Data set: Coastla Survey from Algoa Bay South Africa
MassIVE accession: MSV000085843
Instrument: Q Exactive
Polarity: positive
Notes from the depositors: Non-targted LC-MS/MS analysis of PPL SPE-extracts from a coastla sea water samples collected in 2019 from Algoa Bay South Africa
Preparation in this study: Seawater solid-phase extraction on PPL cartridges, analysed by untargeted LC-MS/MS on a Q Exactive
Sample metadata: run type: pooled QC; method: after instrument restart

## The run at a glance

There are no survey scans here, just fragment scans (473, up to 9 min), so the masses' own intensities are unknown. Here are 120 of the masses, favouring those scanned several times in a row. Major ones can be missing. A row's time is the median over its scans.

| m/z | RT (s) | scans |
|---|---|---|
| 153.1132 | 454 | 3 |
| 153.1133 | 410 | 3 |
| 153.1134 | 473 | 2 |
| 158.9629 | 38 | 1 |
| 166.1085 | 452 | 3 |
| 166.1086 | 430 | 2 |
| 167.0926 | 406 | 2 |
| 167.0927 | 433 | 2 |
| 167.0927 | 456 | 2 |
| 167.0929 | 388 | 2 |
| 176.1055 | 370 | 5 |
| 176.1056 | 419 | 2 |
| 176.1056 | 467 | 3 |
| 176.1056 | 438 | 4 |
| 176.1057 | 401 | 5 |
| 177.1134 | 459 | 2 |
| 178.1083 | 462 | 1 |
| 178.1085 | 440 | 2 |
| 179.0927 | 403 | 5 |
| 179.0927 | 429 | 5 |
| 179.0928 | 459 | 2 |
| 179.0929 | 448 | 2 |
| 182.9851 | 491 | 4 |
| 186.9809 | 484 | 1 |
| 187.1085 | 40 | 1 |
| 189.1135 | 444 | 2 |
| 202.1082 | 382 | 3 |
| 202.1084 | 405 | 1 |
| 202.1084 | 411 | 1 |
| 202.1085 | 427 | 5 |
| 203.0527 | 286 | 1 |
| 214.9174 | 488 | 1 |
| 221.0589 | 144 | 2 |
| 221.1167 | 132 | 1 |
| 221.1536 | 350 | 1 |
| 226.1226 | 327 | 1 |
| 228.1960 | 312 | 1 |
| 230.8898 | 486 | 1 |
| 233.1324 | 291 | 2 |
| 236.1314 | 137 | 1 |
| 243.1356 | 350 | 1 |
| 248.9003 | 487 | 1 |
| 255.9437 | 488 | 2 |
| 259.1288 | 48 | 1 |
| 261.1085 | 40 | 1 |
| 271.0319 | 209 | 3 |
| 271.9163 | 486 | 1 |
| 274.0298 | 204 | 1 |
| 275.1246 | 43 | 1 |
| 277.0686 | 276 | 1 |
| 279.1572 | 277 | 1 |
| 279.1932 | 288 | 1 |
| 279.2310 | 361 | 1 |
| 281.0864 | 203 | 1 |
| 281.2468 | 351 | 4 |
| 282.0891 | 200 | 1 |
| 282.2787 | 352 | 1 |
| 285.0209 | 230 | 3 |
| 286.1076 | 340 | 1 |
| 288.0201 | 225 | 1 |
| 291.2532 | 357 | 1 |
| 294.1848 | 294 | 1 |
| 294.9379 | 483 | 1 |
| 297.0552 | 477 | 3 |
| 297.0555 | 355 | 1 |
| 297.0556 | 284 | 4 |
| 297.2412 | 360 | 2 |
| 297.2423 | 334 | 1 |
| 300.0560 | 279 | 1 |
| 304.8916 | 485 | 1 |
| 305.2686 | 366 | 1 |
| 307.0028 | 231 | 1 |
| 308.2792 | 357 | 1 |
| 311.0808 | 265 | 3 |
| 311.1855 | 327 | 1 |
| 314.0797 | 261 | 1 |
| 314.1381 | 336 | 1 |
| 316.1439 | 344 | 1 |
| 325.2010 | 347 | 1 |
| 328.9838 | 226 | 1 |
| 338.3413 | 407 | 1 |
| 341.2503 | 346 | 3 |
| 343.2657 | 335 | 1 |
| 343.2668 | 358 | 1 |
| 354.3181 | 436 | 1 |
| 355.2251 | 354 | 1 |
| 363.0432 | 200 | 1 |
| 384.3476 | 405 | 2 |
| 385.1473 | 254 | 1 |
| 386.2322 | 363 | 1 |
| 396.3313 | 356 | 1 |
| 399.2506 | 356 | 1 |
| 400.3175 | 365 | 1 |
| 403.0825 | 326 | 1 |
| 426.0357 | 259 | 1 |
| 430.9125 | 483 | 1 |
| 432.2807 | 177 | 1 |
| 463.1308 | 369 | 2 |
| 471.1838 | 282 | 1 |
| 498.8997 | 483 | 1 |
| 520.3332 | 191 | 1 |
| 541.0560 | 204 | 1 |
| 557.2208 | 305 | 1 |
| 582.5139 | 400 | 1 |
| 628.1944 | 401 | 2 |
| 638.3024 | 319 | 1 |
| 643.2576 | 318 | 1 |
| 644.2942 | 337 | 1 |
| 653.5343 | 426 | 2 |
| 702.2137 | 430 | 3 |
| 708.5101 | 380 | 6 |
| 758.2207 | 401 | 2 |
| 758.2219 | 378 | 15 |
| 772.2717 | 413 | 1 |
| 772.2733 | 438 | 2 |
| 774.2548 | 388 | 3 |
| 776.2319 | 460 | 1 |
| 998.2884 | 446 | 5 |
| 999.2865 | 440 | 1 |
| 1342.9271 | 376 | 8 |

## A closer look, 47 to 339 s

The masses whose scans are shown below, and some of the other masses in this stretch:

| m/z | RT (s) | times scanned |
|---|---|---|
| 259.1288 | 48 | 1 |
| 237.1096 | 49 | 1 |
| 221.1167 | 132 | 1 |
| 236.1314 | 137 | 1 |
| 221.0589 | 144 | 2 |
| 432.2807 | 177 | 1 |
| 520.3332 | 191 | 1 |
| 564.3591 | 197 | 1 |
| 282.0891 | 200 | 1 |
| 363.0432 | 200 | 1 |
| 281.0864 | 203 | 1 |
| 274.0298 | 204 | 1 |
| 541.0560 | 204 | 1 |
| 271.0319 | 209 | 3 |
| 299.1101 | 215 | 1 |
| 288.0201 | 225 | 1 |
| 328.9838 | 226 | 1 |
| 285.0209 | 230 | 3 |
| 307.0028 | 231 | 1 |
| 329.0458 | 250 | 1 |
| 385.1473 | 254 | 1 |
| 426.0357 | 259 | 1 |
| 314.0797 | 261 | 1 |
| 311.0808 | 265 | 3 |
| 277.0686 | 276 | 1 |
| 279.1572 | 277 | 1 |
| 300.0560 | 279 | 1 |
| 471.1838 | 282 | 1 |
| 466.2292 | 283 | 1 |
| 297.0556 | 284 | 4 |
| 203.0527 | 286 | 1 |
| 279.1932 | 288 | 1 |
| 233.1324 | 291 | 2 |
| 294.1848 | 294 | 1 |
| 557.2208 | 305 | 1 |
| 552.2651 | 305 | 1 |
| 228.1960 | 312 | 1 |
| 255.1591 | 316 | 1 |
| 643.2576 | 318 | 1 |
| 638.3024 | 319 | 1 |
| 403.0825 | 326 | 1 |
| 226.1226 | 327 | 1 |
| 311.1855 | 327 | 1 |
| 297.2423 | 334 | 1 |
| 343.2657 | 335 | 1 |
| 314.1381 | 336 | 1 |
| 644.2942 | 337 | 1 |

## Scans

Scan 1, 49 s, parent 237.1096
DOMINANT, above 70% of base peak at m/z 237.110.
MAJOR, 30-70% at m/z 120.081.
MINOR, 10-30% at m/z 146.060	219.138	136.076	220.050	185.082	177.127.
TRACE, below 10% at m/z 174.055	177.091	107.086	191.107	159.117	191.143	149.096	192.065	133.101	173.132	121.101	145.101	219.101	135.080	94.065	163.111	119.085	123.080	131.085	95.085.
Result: Low-mass fragments fit 121.101 C9H13+, 120.081 C8H10N+, 107.086 C8H11+, 95.085 C7H11+, 94.065 C6H8N+. Possible markers: 120.081 (phenylalanine immonium).

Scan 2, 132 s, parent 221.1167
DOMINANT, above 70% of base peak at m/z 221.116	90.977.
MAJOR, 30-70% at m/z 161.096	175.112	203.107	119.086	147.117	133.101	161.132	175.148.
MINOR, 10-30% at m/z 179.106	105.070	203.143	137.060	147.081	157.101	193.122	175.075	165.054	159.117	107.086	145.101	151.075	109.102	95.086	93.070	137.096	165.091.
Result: Losses from the precursor: H2O to 203.107, CH2O2 to 175.112, C2H4O2 to 161.096, C2H2O3 to 147.117. Low-mass fragments fit 161.132 C12H17+, 147.117 C11H15+, 133.101 C10H13+, 119.086 C9H11+, 105.070 C8H9+.

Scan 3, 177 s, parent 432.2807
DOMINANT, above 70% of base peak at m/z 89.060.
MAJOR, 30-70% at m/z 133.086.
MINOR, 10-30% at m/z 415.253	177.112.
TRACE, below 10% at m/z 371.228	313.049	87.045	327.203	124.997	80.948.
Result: Peaks explained: 415.253 C18H39O10+, 133.086 C6H13O3+, 89.060 C4H9O2+. Likely Nonaethylene glycol, OCCOCCOCCOCCOCCOCCOCCOCCOCCO (C18H38O10, [M+NH4]+). Likely class: Organooxygen compounds.
Ranked candidates for C18H38O10 [M+NH4]+: Nonaethylene glycol, OCCOCCOCCOCCOCCOCCOCCOCCOCCO, p=0.88; none of these, p=0.12

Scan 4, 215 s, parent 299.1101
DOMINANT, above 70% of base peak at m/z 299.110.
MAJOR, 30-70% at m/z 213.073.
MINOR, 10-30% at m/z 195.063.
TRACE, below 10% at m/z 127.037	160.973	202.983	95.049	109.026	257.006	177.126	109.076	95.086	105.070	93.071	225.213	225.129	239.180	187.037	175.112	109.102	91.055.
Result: Fragments: 213.073 C8H14NaO5+, 195.063 C8H12NaO4+. [M+Na]+ of C12H20O7; best candidate, uncertain: 3R-[3R-(3R-Hydroxybutyryloxy)-butyryloxy)buteric acid, CC(O)CC(=O)OC(C)CC(=O)OC(C)CC(=O)O.
Ranked candidates for C12H20O7 [M+Na]+: 3R-[3R-(3R-Hydroxybutyryloxy)-butyryloxy)buteric acid, CC(O)CC(=O)OC(C)CC(=O)OC(C)CC(=O)O, p=0.69; none of these, p=0.31

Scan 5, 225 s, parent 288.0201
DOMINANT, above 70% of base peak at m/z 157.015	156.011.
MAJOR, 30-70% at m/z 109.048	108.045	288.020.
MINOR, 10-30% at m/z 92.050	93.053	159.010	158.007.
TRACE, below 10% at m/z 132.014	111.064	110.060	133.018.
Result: Fragments: 156.011 C6H6NO2S+, 108.045 C6H6NO+, 92.050 C6H6N+. The ion is C10H11ClN3O3S+.

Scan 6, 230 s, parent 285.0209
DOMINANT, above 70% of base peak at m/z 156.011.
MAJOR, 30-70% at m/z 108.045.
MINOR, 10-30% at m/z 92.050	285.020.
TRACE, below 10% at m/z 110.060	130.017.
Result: Fragment formulas: 156.011 C6H6NO2S+, 110.060 C6H8NO+, 108.045 C6H6NO+, 92.050 C6H6N+. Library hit: Sulfachloropyridazine; C10H9ClN4O2S; [M+H]+; Nc1ccc(S(=O)(=O)Nc2ccc(Cl)nn2)cc1. Compound class: Benzene and substituted derivatives.

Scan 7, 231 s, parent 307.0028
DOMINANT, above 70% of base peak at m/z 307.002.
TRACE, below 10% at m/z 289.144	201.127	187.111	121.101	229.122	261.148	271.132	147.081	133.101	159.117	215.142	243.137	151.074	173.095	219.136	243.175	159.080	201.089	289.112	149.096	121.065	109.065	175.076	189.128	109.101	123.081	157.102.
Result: Elutes with scan 6, and together they fit one molecule, C10H9ClN4O2S, as [M+H]+ there and [M+Na]+ here. That would make the ion C10H9ClN4NaO2S+.

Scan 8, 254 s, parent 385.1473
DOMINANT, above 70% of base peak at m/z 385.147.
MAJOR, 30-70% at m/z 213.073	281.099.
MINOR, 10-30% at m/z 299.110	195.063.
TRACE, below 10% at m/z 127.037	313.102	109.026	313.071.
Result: Assigned ions: 299.110 C12H20NaO7+, 281.099 C12H18NaO6+, 213.073 C8H14NaO5+, 195.063 C8H12NaO4+, 127.037 C4H8NaO3+. Likely CC(O)CC(=O)OC(C)CC(=O)OC(C)CC(=O)OC(C)CC(=O)O (C16H26O9, [M+Na]+). Likely class: Carboxylic acids and derivatives.
Ranked candidates for C16H26O9 [M+Na]+: CC(O)CC(=O)OC(C)CC(=O)OC(C)CC(=O)OC(C)CC(=O)O, p=0.78; none of these, p=0.22

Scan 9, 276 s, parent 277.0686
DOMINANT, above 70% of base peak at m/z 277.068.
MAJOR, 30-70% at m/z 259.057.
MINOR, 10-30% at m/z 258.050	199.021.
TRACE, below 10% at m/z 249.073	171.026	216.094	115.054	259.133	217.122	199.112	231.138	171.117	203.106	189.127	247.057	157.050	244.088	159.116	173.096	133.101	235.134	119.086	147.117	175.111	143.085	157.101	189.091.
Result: Losses from the precursor: CO to 249.073, C6H6 to 199.021. Low-mass fragments fit 115.054 C9H7+. Candidate ion formulas, none certain: C18H13OS+ 0.38; C12H14NaO6+ 0.26.

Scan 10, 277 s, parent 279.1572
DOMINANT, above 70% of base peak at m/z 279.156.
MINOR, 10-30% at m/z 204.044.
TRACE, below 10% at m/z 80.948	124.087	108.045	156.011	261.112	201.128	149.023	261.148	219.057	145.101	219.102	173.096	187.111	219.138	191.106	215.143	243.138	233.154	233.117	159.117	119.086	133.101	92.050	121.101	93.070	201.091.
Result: Losses from the precursor: H2O to 261.148, 2 H2O to 243.138, C2H4O2 to 219.138, CH2O2 + H2O to 215.143. Low-mass fragments fit 159.117 C12H15+, 133.101 C10H13+, 124.087 C6H10N3+, 121.101 C9H13+, 92.050 C6H6N+.

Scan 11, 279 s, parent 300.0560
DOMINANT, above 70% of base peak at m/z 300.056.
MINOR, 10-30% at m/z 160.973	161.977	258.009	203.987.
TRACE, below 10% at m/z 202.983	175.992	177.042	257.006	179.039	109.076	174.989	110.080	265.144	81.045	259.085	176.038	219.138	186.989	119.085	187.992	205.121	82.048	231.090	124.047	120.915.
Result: Losses from the precursor: C3H6 to 258.009. Low-mass fragments fit 81.045 C4H5N2+.

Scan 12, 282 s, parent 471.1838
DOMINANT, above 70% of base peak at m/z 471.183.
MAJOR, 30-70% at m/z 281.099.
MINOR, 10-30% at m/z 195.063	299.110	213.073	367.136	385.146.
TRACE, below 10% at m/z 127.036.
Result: Likely CC(O)CC(=O)OC(C)CC(=O)OC(C)CC(=O)OC(C)CC(=O)OC(C)CC(=O)O (C20H32O11, [M+Na]+). Likely class: Carboxylic acids and derivatives.
Ranked candidates for C20H32O11 [M+Na]+: CC(O)CC(=O)OC(C)CC(=O)OC(C)CC(=O)OC(C)CC(=O)OC(C)CC(=O)O, p=0.78; none of these, p=0.22

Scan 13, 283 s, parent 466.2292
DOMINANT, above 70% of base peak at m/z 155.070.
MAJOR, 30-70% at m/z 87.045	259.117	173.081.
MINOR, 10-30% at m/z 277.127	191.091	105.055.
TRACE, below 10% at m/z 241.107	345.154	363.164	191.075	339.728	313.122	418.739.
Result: Comes out with scan 12, and together they fit one molecule, C20H32O11, as [M+Na]+ there and [M+NH4]+ here. Peaks explained: 259.117 C12H19O6+, 173.081 C8H13O4+, 155.070 C8H11O3+, 87.045 C4H7O2+. Likely CC(O)CC(=O)OC(C)CC(=O)OC(C)CC(=O)OC(C)CC(=O)OC(C)CC(=O)O (C20H32O11, [M+NH4]+). Likely class: Carboxylic acids and derivatives.
Ranked candidates for C20H32O11 [M+NH4]+: CC(O)CC(=O)OC(C)CC(=O)OC(C)CC(=O)OC(C)CC(=O)OC(C)CC(=O)O, p=0.74; none of these, p=0.26

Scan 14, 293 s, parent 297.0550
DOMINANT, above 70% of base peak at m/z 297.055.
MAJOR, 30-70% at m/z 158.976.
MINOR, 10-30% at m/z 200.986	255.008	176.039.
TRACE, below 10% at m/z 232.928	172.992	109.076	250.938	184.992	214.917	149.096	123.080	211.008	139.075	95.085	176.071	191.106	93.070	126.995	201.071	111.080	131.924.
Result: Losses from the precursor: C3H6 to 255.008. Peaks explained: 255.008 C11H9Cl2N2O+, 184.992 C9H7Cl2+, 172.992 C8H7Cl2+, 158.976 C7H5Cl2+, 149.096 C10H13O+, 109.076 C6H9N2+. [M+H]+ of C14H14Cl2N2O; best candidate, uncertain: imazalil, C=CCOC(Cn1ccnc1)c1ccc(Cl)cc1Cl. Likely class: Benzene and substituted derivatives.
Ranked candidates for C14H14Cl2N2O [M+H]+: imazalil, C=CCOC(Cn1ccnc1)c1ccc(Cl)cc1Cl, p=0.59; none of these, p=0.41

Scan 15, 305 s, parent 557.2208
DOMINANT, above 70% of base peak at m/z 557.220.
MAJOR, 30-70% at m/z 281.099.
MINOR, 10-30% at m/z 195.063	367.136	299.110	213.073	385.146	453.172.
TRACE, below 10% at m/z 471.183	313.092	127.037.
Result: Likely CC(O)CC(=O)OC(C)CC(=O)OC(C)CC(=O)OC(C)CC(=O)OC(C)CC(=O)OC(C)CC(=O)O (C24H38O13, [M+Na]+). Likely class: Carboxylic acids and derivatives.
Ranked candidates for C24H38O13 [M+Na]+: CC(O)CC(=O)OC(C)CC(=O)OC(C)CC(=O)OC(C)CC(=O)OC(C)CC(=O)OC(C)CC(=O)O, p=0.79; none of these, p=0.21

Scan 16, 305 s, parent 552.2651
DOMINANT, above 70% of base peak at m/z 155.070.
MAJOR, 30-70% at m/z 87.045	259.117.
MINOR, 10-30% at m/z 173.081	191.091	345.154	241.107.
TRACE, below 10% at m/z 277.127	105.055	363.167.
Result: Elutes with scan 15, and together they fit one molecule, C24H38O13, as [M+Na]+ there and [M+NH4]+ here. Fragments: 345.154 C16H25O8+, 259.117 C12H19O6+, 191.091 C8H15O5+, 173.081 C8H13O4+, 155.070 C8H11O3+, 87.045 C4H7O2+. Likely CC(O)CC(=O)OC(C)CC(=O)OC(C)CC(=O)OC(C)CC(=O)OC(C)CC(=O)OC(C)CC(=O)O (C24H38O13, [M+NH4]+). Likely class: Carboxylic acids and derivatives.
Ranked candidates for C24H38O13 [M+NH4]+: CC(O)CC(=O)OC(C)CC(=O)OC(C)CC(=O)OC(C)CC(=O)OC(C)CC(=O)OC(C)CC(=O)O, p=0.76; none of these, p=0.24

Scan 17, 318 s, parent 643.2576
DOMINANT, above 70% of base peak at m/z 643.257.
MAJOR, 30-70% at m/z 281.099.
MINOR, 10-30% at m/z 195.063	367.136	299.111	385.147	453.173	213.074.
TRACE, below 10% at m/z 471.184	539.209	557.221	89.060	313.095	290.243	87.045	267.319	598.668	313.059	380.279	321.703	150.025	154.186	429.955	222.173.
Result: Fragment formulas: 281.099 C12H18NaO6+, 195.063 C8H12NaO4+. Likely CC(O)CC(=O)OC(C)CC(=O)OC(C)CC(=O)OC(C)CC(=O)OC(C)CC(=O)OC(C)CC(=O)OC(C)CC(=O)O (C28H44O15, [M+Na]+). Likely class: Carboxylic acids and derivatives.
Ranked candidates for C28H44O15 [M+Na]+: CC(O)CC(=O)OC(C)CC(=O)OC(C)CC(=O)OC(C)CC(=O)OC(C)CC(=O)OC(C)CC(=O)OC(C)CC(=O)O, p=0.79; none of these, p=0.21

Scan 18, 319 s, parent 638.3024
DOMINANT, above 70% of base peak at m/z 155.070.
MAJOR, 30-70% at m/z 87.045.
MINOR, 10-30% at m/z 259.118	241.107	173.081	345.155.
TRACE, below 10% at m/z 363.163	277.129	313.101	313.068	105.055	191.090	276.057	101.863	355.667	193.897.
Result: Comes out with scan 17, and the two masses fit one molecule, C28H44O15, as [M+Na]+ there and [M+NH4]+ here. Fragments: 259.118 C12H19O6+, 241.107 C12H17O5+, 155.070 C8H11O3+, 87.045 C4H7O2+. Likely CC(O)CC(=O)OC(C)CC(=O)OC(C)CC(=O)OC(C)CC(=O)OC(C)CC(=O)OC(C)CC(=O)OC(C)CC(=O)O (C28H44O15, [M+NH4]+). Likely class: Carboxylic acids and derivatives.
Ranked candidates for C28H44O15 [M+NH4]+: CC(O)CC(=O)OC(C)CC(=O)OC(C)CC(=O)OC(C)CC(=O)OC(C)CC(=O)OC(C)CC(=O)OC(C)CC(=O)O, p=0.75; none of these, p=0.25

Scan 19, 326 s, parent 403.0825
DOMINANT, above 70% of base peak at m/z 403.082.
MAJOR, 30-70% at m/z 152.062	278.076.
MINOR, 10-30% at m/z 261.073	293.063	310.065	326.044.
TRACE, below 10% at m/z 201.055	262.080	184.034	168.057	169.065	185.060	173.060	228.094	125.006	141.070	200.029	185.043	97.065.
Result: C24H19O2S2+; most likely C24H18O2S2 as [M+H]+. No structure assigned. Likely class: Benzene and substituted derivatives.
Ranked candidates: 1-(benzenesulfinyl)-4-[4-(benzenesulfinyl)phenyl]benzene, O=S(c1ccccc1)c1ccc(-c2ccc(S(=O)c3ccccc3)cc2)cc1 as [M+H]+, p=0.44; O=S(c1ccccc1)c1ccc([S+](=O)(c2ccccc2)c2ccccc2)cc1 as [M]+ (in silico), p=0.04; none of these, p=0.52

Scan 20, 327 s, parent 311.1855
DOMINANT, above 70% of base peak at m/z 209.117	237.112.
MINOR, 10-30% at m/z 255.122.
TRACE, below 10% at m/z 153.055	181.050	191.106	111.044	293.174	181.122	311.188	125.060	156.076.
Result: Fragment formulas: 255.122 C13H19O5+, 237.112 C13H17O4+, 209.117 C12H17O3+. C17H27O5+; most likely C17H26O5 as [M+H]+. No structure assigned.

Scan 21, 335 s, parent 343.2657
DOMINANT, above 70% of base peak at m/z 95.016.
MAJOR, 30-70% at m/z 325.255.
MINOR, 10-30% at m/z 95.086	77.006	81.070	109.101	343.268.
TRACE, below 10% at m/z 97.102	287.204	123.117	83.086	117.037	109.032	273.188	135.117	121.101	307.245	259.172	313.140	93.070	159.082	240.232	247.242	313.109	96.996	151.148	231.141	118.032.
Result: Losses from the precursor: H2O to 325.255. Fragments: 325.255 C20H37OS+, 95.086 C7H11+, 95.016 C2H7O2S+, 77.006 C2H5OS+. C20H39O2S+; most likely C20H38O2S as [M+H]+. No structure assigned.
Ranked candidates for C20H38O2S [M+H]+: CCCCCC=CCC=CCCCCCCCCS(=O)CCO (in silico), p=0.18; none of these, p=0.82

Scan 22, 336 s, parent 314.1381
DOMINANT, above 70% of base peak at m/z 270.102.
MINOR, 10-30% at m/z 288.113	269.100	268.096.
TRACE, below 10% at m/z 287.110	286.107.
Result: Losses from the precursor: C2H6O to 268.096. The ion is C18H20NO4+. Much of the strong signal is not assigned to this ion.

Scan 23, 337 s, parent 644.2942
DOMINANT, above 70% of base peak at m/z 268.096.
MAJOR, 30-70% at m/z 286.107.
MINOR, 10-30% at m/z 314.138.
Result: [2M+NH4]+ of C18H19NO4; best candidate, uncertain: Coumarin 314, CCOC(=O)c1cc2cc3c4c(c2oc1=O)CCCN4CCC3. Another ion of the same compound would help confirm this.

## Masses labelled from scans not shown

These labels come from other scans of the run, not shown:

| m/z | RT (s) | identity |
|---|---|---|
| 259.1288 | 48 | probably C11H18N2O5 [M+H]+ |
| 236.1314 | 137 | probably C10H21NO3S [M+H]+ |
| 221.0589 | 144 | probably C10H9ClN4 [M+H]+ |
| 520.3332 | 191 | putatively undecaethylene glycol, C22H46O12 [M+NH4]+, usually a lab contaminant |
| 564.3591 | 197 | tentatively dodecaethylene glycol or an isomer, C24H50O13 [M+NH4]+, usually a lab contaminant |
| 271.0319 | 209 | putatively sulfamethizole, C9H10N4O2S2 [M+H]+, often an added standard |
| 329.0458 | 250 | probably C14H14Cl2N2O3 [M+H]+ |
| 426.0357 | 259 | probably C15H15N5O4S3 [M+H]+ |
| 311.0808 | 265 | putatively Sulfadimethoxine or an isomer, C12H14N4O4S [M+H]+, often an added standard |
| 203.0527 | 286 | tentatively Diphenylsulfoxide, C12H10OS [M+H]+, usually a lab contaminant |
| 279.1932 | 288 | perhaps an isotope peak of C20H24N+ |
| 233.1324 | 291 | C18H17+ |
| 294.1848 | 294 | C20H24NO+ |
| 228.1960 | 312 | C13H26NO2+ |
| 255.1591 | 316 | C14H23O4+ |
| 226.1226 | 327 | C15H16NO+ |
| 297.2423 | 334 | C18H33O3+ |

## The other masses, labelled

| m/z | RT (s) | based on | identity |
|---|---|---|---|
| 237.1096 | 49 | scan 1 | no label |
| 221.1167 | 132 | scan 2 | no label |
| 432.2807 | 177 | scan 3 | likely Nonaethylene glycol, C18H38O10 [M+NH4]+, usually a lab contaminant |
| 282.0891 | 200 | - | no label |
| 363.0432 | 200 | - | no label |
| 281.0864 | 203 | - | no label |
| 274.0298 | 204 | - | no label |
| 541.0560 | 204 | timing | probably [2M+H]+ of the molecule that gives 271.0319 (putatively sulfamethizole), often an added standard |
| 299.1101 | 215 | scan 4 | tentatively 3R-[3R-(3R-Hydroxybutyryloxy)-butyryloxy)buteric acid, C12H20O7 [M+Na]+ |
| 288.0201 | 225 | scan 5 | C10H11ClN3O3S+ |
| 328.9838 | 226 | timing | probably [M+2Na-H]+ of the molecule that gives 285.0209 (putatively Sulfachloropyridazine), often an added standard |
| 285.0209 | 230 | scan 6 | putatively Sulfachloropyridazine, C10H9ClN4O2S [M+H]+, often an added standard |
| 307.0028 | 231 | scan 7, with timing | probably [M+Na]+ of the molecule that gives 285.0209 (putatively Sulfachloropyridazine), often an added standard |
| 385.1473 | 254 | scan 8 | likely CC(O)CC(=O)OC(C)CC(=O)OC(C)CC(=O)OC(C)CC(=O)O, C16H26O9 [M+Na]+ |
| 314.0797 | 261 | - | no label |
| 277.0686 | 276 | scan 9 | no label |
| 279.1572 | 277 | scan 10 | no label |
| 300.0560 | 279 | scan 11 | no label |
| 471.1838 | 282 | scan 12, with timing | probably [M+Na]+ of the molecule that gives 466.2292 (C20H32O11) |
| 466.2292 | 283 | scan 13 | likely CC(O)CC(=O)OC(C)CC(=O)OC(C)CC(=O)OC(C)CC(=O)OC(C)CC(=O)O, C20H32O11 [M+NH4]+ |
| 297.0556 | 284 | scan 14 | tentatively imazalil, C14H14Cl2N2O [M+H]+ |
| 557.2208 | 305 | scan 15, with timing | probably [M+Na]+ of the molecule that gives 552.2651 (C24H38O13), usually a lab contaminant |
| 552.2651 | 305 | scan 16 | likely CC(O)CC(=O)OC(C)CC(=O)OC(C)CC(=O)OC(C)CC(=O)OC(C)CC(=O)OC(C)CC(=O)O, C24H38O13 [M+NH4]+, usually a lab contaminant |
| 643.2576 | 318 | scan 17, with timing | probably [M+Na]+ of the molecule that gives 638.3024 (C28H44O15), usually a lab contaminant |
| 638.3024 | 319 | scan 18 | likely CC(O)CC(=O)OC(C)CC(=O)OC(C)CC(=O)OC(C)CC(=O)OC(C)CC(=O)OC(C)CC(=O)OC(C)CC(=O)O, C28H44O15 [M+NH4]+, usually a lab contaminant |
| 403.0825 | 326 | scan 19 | probably C24H18O2S2 [M+H]+ |
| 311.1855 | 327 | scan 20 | probably C17H26O5 [M+H]+ |
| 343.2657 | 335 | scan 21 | probably C20H38O2S [M+H]+ |
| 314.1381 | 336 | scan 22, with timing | probably [M+H]+ of the molecule that gives 644.2942 (tentatively Coumarin 314), usually a lab contaminant |
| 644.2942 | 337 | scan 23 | tentatively Coumarin 314, C18H19NO4 [2M+NH4]+, usually a lab contaminant |

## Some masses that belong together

- At 209 s, 2 masses probably come from one molecule, putatively sulfamethizole (C9H10N4O2S2), often an added standard: 271.0319 [M+H]+ and 541.0560 [2M+H]+.
- At 230 s, 3 masses probably come from one molecule, putatively Sulfachloropyridazine (C10H9ClN4O2S), often an added standard: 285.0209 [M+H]+, 307.0028 [M+Na]+ and 328.9838 [M+2Na-H]+.
- At 283 s, 2 masses probably come from one molecule, likely CC(O)CC(=O)OC(C)CC(=O)OC(C)CC(=O)OC(C)CC(=O)OC(C)CC(=O)O (C20H32O11): 466.2292 [M+NH4]+ and 471.1838 [M+Na]+.
- At 305 s, 2 masses probably come from one molecule, likely CC(O)CC(=O)OC(C)CC(=O)OC(C)CC(=O)OC(C)CC(=O)OC(C)CC(=O)OC(C)CC(=O)O (C24H38O13), usually a lab contaminant: 552.2651 [M+NH4]+ and 557.2208 [M+Na]+.
- At 319 s, 2 masses probably come from one molecule, likely CC(O)CC(=O)OC(C)CC(=O)OC(C)CC(=O)OC(C)CC(=O)OC(C)CC(=O)OC(C)CC(=O)OC(C)CC(=O)O (C28H44O15), usually a lab contaminant: 638.3024 [M+NH4]+ and 643.2576 [M+Na]+.
- At 337 s, 2 masses probably come from one molecule, tentatively Coumarin 314 (C18H19NO4), usually a lab contaminant: 644.2942 [2M+NH4]+ and 314.1381 [M+H]+.